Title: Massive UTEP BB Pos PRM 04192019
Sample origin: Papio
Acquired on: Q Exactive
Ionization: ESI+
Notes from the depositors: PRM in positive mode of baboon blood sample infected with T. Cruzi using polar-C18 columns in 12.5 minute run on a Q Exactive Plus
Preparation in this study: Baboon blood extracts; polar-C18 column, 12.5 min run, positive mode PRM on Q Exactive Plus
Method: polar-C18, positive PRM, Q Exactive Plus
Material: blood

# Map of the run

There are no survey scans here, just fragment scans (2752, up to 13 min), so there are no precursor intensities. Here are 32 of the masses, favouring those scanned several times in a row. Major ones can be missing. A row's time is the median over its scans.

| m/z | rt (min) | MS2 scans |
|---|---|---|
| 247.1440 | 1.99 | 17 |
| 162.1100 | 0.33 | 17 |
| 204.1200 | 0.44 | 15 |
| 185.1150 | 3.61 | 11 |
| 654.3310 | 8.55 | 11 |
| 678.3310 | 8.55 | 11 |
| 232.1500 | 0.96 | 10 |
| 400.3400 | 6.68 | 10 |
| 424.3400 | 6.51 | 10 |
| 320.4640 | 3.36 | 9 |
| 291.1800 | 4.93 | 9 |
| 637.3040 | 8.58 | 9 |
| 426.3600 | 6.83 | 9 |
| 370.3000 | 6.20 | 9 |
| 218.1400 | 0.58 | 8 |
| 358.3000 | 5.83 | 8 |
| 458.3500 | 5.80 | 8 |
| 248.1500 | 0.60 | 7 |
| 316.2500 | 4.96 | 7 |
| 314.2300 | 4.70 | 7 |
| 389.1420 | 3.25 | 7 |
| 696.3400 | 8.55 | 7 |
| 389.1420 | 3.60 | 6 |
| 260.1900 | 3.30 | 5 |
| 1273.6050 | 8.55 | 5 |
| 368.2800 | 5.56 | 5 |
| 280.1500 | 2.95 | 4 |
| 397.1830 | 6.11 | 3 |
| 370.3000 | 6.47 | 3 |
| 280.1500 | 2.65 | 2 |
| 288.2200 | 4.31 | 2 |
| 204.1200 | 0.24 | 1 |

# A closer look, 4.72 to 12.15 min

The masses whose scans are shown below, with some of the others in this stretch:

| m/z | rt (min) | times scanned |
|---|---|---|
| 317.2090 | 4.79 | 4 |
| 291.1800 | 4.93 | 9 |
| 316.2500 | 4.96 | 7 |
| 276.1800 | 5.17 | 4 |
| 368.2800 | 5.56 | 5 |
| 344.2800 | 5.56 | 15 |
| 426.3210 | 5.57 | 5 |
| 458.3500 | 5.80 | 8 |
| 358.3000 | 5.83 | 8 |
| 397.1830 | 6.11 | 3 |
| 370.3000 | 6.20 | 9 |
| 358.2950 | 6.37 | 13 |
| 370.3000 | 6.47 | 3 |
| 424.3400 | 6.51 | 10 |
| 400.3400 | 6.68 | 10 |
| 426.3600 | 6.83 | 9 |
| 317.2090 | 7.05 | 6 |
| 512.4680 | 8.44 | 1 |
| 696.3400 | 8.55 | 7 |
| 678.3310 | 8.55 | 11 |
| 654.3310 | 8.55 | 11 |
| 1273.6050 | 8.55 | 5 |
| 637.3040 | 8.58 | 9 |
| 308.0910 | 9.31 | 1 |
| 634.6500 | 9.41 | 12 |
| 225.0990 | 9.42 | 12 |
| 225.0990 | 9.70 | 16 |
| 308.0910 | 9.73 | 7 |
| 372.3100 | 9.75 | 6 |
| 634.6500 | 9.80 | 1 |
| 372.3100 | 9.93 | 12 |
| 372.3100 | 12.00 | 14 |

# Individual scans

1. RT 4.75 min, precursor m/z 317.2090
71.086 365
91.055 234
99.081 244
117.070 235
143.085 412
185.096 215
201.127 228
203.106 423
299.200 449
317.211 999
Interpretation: Ion formula C20H29O3+; adduct and structure open.
Peak formulas, by exact mass: m/z 317.211 C20H29O3+ precursor; m/z 299.200 C20H27O2+ (H2O lost); m/z 203.106 C13H15O2+; m/z 201.127 C14H17O+; m/z 185.096 C13H13O+; m/z 143.085 C11H11+; m/z 117.070 C9H9+; m/z 99.081 C6H11O+; m/z 91.055 C7H7+; m/z 71.086 C5H11+

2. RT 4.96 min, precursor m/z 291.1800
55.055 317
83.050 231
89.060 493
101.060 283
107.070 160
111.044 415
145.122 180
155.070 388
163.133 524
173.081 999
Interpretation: Likely formula C14H26O6 ([M+H]+, ion C14H27O6+).
Peak formulas, by exact mass: m/z 173.081 C8H13O4+; m/z 163.133 C8H19O3+; m/z 155.070 C8H11O3+; m/z 145.122 C8H17O2+; m/z 111.044 C6H7O2+; m/z 107.070 C4H11O3+; m/z 101.060 C5H9O2+; m/z 89.060 C4H9O2+; m/z 83.050 C5H7O+; m/z 55.055 C4H7+
Candidates for C14H26O6 [M+H]+, with the chance of each: 6-[2-(2-butoxyethoxy)ethoxy]-6-oxohexanoic acid, CCCCOCCOCCOC(=O)CCCCC(=O)O 46%; none of these 54%

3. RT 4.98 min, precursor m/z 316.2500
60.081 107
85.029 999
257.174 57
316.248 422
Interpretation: C17H33NO4, seen as [M+H]+: CAR 10:0. Branching and the place of the chain on the backbone are not determined.
Peak formulas, by exact mass: m/z 316.248 C17H34NO4+ precursor; m/z 257.174 C14H25O4+ (C3H9N lost); m/z 85.029 C4H5O2+; m/z 60.081 C3H10N+

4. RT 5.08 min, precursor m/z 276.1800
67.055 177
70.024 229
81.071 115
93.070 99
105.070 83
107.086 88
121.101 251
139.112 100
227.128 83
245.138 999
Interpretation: Ion formula C13H26NO5+; adduct and structure open.
Peak formulas, by exact mass: m/z 245.138 C12H21O5+ (CH5N lost); m/z 227.128 C12H19O4+; m/z 139.112 C9H15O+; m/z 121.101 C9H13+; m/z 107.086 C8H11+; m/z 105.070 C8H9+; m/z 93.070 C7H9+; m/z 81.071 C6H9+; m/z 67.055 C5H7+

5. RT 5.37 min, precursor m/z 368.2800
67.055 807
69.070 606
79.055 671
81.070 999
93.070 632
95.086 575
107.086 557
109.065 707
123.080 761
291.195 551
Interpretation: Ion formula C21H38NO4+; adduct and structure open.
Peak formulas, by exact mass: m/z 291.195 C18H27O3+; m/z 123.080 C8H11O+; m/z 109.065 C7H9O+; m/z 107.086 C8H11+; m/z 95.086 C7H11+; m/z 93.070 C7H9+; m/z 81.070 C6H9+; m/z 79.055 C6H7+; m/z 69.070 C5H9+; m/z 67.055 C5H7+

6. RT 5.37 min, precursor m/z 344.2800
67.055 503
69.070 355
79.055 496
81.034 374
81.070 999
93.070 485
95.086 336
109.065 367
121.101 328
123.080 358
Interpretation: Ion formula C19H38NO4+; adduct and structure open.
Peak formulas, by exact mass: m/z 123.080 C8H11O+; m/z 121.101 C9H13+; m/z 109.065 C7H9O+; m/z 95.086 C7H11+; m/z 93.070 C7H9+; m/z 81.070 C6H9+; m/z 81.034 C5H5O+; m/z 79.055 C6H7+; m/z 69.070 C5H9+; m/z 67.055 C5H7+

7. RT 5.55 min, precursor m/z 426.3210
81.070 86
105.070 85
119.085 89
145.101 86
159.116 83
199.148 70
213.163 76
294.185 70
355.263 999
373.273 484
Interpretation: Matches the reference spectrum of cholic acid. Formula C24H40O5, ion [M+NH4]+, structure CC(CCC(=O)O)C1CCC2C3C(O)CC4CC(O)CCC4(C)C3CC(O)C12C.
Peak formulas, by exact mass: m/z 373.273 C24H37O3+ (2 H2O + NH3 lost); m/z 355.263 C24H35O2+; m/z 213.163 C16H21+; m/z 199.148 C15H19+; m/z 159.116 C12H15+; m/z 145.101 C11H13+; m/z 119.085 C9H11+; m/z 105.070 C8H9+; m/z 81.070 C6H9+

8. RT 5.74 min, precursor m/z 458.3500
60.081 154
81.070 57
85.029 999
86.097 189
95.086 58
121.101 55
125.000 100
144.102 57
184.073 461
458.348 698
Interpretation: CAR 18:1;O2, C25H47NO6, [M+H]+; acylcarnitine by its class-specific fragments.
Peak formulas, by exact mass: m/z 458.348 C25H48NO6+ precursor; m/z 144.102 C7H14NO2+; m/z 121.101 C9H13+; m/z 95.086 C7H11+; m/z 86.097 C5H12N+; m/z 85.029 C4H5O2+; m/z 81.070 C6H9+; m/z 60.081 C3H10N+

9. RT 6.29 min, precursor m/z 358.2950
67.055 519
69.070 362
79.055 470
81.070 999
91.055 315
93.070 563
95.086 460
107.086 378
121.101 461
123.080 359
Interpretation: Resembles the [M+NH4]+ spectrum of 14-hydroxy-14-(hydroxymethyl)-5,9-dimethyltetracyclo[11.2.1.0,.0,]hexadecane-5-carboxylic acid (CC1(C(=O)O)CCCC2(C)C3CCC4CC3(CCC12)CC4(O)CO, m/z 354.2639); the precursor differs by +H4. Formula C20H36O4, [M+NH4]+. Likely change: four more hydrogens. Treat the relationship as a lead only.
Peak formulas, by exact mass: m/z 123.080 C8H11O+; m/z 121.101 C9H13+; m/z 107.086 C8H11+; m/z 95.086 C7H11+; m/z 93.070 C7H9+; m/z 91.055 C7H7+; m/z 81.070 C6H9+; m/z 79.055 C6H7+; m/z 69.070 C5H9+; m/z 67.055 C5H7+

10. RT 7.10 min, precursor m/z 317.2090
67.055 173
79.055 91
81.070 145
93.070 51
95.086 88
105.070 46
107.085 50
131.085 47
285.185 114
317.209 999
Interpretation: Ion formula probably C20H29O3+.
Peak formulas, by exact mass: m/z 317.209 C20H29O3+ precursor; m/z 285.185 C19H25O2+ (CH4O lost); m/z 131.085 C10H11+; m/z 107.085 C8H11+; m/z 105.070 C8H9+; m/z 95.086 C7H11+; m/z 93.070 C7H9+; m/z 81.070 C6H9+; m/z 79.055 C6H7+; m/z 67.055 C5H7+

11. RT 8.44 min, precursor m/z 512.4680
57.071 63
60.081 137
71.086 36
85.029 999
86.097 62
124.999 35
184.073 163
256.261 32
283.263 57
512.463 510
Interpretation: Fragments are those of a acylcarnitine. Mass fits CAR 24:0, C31H61NO4, as [M+H]+.
Peak formulas, by exact mass: m/z 512.463 C31H62NO4+ precursor; m/z 283.263 C18H35O2+; m/z 86.097 C5H12N+; m/z 85.029 C4H5O2+; m/z 60.081 C3H10N+; m/z 57.071 C4H9+

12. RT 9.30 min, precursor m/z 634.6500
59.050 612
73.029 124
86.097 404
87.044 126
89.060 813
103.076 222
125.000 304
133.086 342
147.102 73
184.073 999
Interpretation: Fragments with one fitting formula: 89.060 C4H9O2+, 87.044 C4H7O2+, 86.097 C5H12N+, 73.029 C3H5O2+, 59.050 C3H7O+.

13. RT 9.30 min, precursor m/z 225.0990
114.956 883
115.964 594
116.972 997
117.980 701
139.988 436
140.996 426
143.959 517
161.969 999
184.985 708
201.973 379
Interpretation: Reads as inorganic or metal-containing ion. This scan alone may not settle the call.

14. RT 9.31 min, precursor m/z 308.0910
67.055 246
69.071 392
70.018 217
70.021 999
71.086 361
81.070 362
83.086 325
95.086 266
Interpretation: Ion formula probably C18H14NO4+. This scan alone may not settle the call.

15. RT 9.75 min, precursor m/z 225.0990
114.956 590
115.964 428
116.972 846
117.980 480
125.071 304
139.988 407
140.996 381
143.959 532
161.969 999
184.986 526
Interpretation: Reads as inorganic or metal-containing ion. This scan alone may not settle the call.

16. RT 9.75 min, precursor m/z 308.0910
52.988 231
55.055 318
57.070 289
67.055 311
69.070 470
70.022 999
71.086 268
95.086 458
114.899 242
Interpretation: Fragments with one fitting formula: 95.086 C7H11+, 71.086 C5H11+, 69.070 C5H9+, 67.055 C5H7+, 57.070 C4H9+, 55.055 C4H7+.

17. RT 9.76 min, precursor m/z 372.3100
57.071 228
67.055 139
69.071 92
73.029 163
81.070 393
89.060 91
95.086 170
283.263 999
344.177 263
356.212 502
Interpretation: Ion formula probably C21H42NO4+.
Peak formulas, by exact mass: m/z 283.263 C18H35O2+ (C3H7NO2 lost); m/z 95.086 C7H11+; m/z 81.070 C6H9+; m/z 73.029 C3H5O2+; m/z 69.071 C5H9+; m/z 67.055 C5H7+; m/z 57.071 C4H9+

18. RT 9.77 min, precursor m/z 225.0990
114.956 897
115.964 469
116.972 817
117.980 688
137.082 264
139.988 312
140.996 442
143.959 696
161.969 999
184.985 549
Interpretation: Reads as inorganic or metal-containing ion. This scan alone may not settle the call.

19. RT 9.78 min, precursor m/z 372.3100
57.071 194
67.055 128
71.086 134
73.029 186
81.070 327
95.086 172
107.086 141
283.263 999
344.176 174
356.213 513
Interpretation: Ion formula probably C21H42NO4+.
Peak formulas, by exact mass: m/z 283.263 C18H35O2+ (C3H7NO2 lost); m/z 107.086 C8H11+; m/z 95.086 C7H11+; m/z 81.070 C6H9+; m/z 73.029 C3H5O2+; m/z 71.086 C5H11+; m/z 67.055 C5H7+; m/z 57.071 C4H9+

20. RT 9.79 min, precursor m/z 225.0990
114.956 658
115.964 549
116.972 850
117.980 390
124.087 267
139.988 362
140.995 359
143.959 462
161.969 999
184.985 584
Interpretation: Reads as inorganic or metal-containing ion. This scan alone may not settle the call.

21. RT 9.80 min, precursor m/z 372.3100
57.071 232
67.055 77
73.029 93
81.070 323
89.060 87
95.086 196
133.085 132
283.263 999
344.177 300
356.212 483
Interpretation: Ion formula probably C21H42NO4+.
Peak formulas, by exact mass: m/z 283.263 C18H35O2+ (C3H7NO2 lost); m/z 95.086 C7H11+; m/z 81.070 C6H9+; m/z 73.029 C3H5O2+; m/z 67.055 C5H7+; m/z 57.071 C4H9+

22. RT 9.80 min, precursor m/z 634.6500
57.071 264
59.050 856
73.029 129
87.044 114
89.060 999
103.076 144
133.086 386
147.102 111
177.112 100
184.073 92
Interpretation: Fragments with one fitting formula: 89.060 C4H9O2+, 87.044 C4H7O2+, 73.029 C3H5O2+, 59.050 C3H7O+, 57.071 C4H9+.

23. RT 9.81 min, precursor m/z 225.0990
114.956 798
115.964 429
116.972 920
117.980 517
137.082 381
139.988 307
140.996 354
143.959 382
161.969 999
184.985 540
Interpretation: Reads as inorganic or metal-containing ion. This scan alone may not settle the call.

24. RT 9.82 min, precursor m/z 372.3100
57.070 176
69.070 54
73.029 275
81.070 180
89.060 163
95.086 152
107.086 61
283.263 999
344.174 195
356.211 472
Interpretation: Ion formula probably C21H42NO4+.
Peak formulas, by exact mass: m/z 283.263 C18H35O2+ (C3H7NO2 lost); m/z 107.086 C8H11+; m/z 95.086 C7H11+; m/z 81.070 C6H9+; m/z 73.029 C3H5O2+; m/z 69.070 C5H9+; m/z 57.070 C4H9+

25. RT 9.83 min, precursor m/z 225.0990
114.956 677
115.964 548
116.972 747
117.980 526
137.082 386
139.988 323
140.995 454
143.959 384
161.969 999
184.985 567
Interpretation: Reads as inorganic or metal-containing ion. This scan alone may not settle the call.

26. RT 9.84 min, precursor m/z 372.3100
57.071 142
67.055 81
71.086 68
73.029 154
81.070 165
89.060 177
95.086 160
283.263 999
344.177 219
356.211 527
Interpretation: Ion formula probably C21H42NO4+.
Peak formulas, by exact mass: m/z 283.263 C18H35O2+ (C3H7NO2 lost); m/z 95.086 C7H11+; m/z 81.070 C6H9+; m/z 73.029 C3H5O2+; m/z 71.086 C5H11+; m/z 67.055 C5H7+; m/z 57.071 C4H9+

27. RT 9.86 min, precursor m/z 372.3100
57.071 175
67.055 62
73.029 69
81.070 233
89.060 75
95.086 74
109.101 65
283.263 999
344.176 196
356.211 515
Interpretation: Ion formula probably C21H42NO4+.
Peak formulas, by exact mass: m/z 283.263 C18H35O2+ (C3H7NO2 lost); m/z 109.101 C8H13+; m/z 95.086 C7H11+; m/z 81.070 C6H9+; m/z 73.029 C3H5O2+; m/z 67.055 C5H7+; m/z 57.071 C4H9+

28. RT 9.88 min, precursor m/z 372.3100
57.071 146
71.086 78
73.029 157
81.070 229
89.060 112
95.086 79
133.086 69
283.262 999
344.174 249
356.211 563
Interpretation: Ion formula probably C21H42NO4+.
Peak formulas, by exact mass: m/z 283.262 C18H35O2+ (C3H7NO2 lost); m/z 95.086 C7H11+; m/z 81.070 C6H9+; m/z 73.029 C3H5O2+; m/z 71.086 C5H11+; m/z 57.071 C4H9+

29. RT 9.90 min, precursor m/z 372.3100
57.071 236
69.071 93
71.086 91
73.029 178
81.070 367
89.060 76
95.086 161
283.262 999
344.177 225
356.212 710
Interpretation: Ion formula probably C21H42NO4+.
Peak formulas, by exact mass: m/z 283.262 C18H35O2+ (C3H7NO2 lost); m/z 95.086 C7H11+; m/z 81.070 C6H9+; m/z 73.029 C3H5O2+; m/z 71.086 C5H11+; m/z 69.071 C5H9+; m/z 57.071 C4H9+

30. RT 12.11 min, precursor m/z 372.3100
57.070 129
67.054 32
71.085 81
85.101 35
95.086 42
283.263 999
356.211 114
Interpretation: Ion formula C21H42NO4+; adduct and structure open.
Peak formulas, by exact mass: m/z 283.263 C18H35O2+ (C3H7NO2 lost); m/z 95.086 C7H11+; m/z 71.085 C5H11+; m/z 57.070 C4H9+

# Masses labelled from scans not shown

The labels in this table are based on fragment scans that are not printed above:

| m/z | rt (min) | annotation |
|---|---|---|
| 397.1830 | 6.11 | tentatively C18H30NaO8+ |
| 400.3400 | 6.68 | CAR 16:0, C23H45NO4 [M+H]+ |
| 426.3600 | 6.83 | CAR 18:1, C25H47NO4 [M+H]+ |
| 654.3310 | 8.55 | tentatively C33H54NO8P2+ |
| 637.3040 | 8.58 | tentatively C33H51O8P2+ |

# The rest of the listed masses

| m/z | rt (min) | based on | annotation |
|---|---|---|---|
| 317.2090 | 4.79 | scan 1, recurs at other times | C20H29O3+ (perhaps background, or a peak's tail) |
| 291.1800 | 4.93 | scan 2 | probably C14H26O6 [M+H]+ |
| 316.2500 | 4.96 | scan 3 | putatively CAR 10:0, C17H33NO4 [M+H]+ |
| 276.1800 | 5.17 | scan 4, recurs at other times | C13H26NO5+ (perhaps background, or a peak's tail) |
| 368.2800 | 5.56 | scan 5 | C21H38NO4+ |
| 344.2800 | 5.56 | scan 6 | C19H38NO4+ |
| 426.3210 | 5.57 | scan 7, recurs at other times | putatively cholic acid, C24H40O5 [M+NH4]+ (perhaps background, or a peak's tail) |
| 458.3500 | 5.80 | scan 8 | CAR 18:1;O2, C25H47NO6 [M+H]+ |
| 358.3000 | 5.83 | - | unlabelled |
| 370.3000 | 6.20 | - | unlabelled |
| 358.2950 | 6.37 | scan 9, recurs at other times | probably C20H36O4 [M+NH4]+ (perhaps background, or a peak's tail) |
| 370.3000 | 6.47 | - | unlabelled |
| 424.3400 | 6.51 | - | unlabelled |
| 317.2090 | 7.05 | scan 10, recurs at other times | tentatively C20H29O3+ (perhaps background, or a peak's tail) |
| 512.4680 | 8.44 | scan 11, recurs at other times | CAR 24:0, C31H61NO4 [M+H]+ (perhaps background, or a peak's tail) |
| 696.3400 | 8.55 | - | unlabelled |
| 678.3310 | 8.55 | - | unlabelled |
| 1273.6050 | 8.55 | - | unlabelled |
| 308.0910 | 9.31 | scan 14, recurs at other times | tentatively C18H14NO4+ (perhaps background, or a peak's tail) |
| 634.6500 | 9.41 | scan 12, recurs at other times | unlabelled (perhaps background, or a peak's tail) |
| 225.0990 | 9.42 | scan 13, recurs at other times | probably an inorganic or metal-containing ion (perhaps background, or a peak's tail) |
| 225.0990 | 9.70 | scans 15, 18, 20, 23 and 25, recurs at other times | probably an inorganic or metal-containing ion (perhaps background, or a peak's tail) |
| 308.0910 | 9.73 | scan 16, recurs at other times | unlabelled (perhaps background, or a peak's tail) |
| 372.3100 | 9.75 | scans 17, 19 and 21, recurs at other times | tentatively C21H42NO4+ (perhaps background, or a peak's tail) |
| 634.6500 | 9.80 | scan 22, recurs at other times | unlabelled (perhaps background, or a peak's tail) |
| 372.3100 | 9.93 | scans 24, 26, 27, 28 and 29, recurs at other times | tentatively C21H42NO4+ (perhaps background, or a peak's tail) |
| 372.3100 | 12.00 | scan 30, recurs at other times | C21H42NO4+ (perhaps background, or a peak's tail) |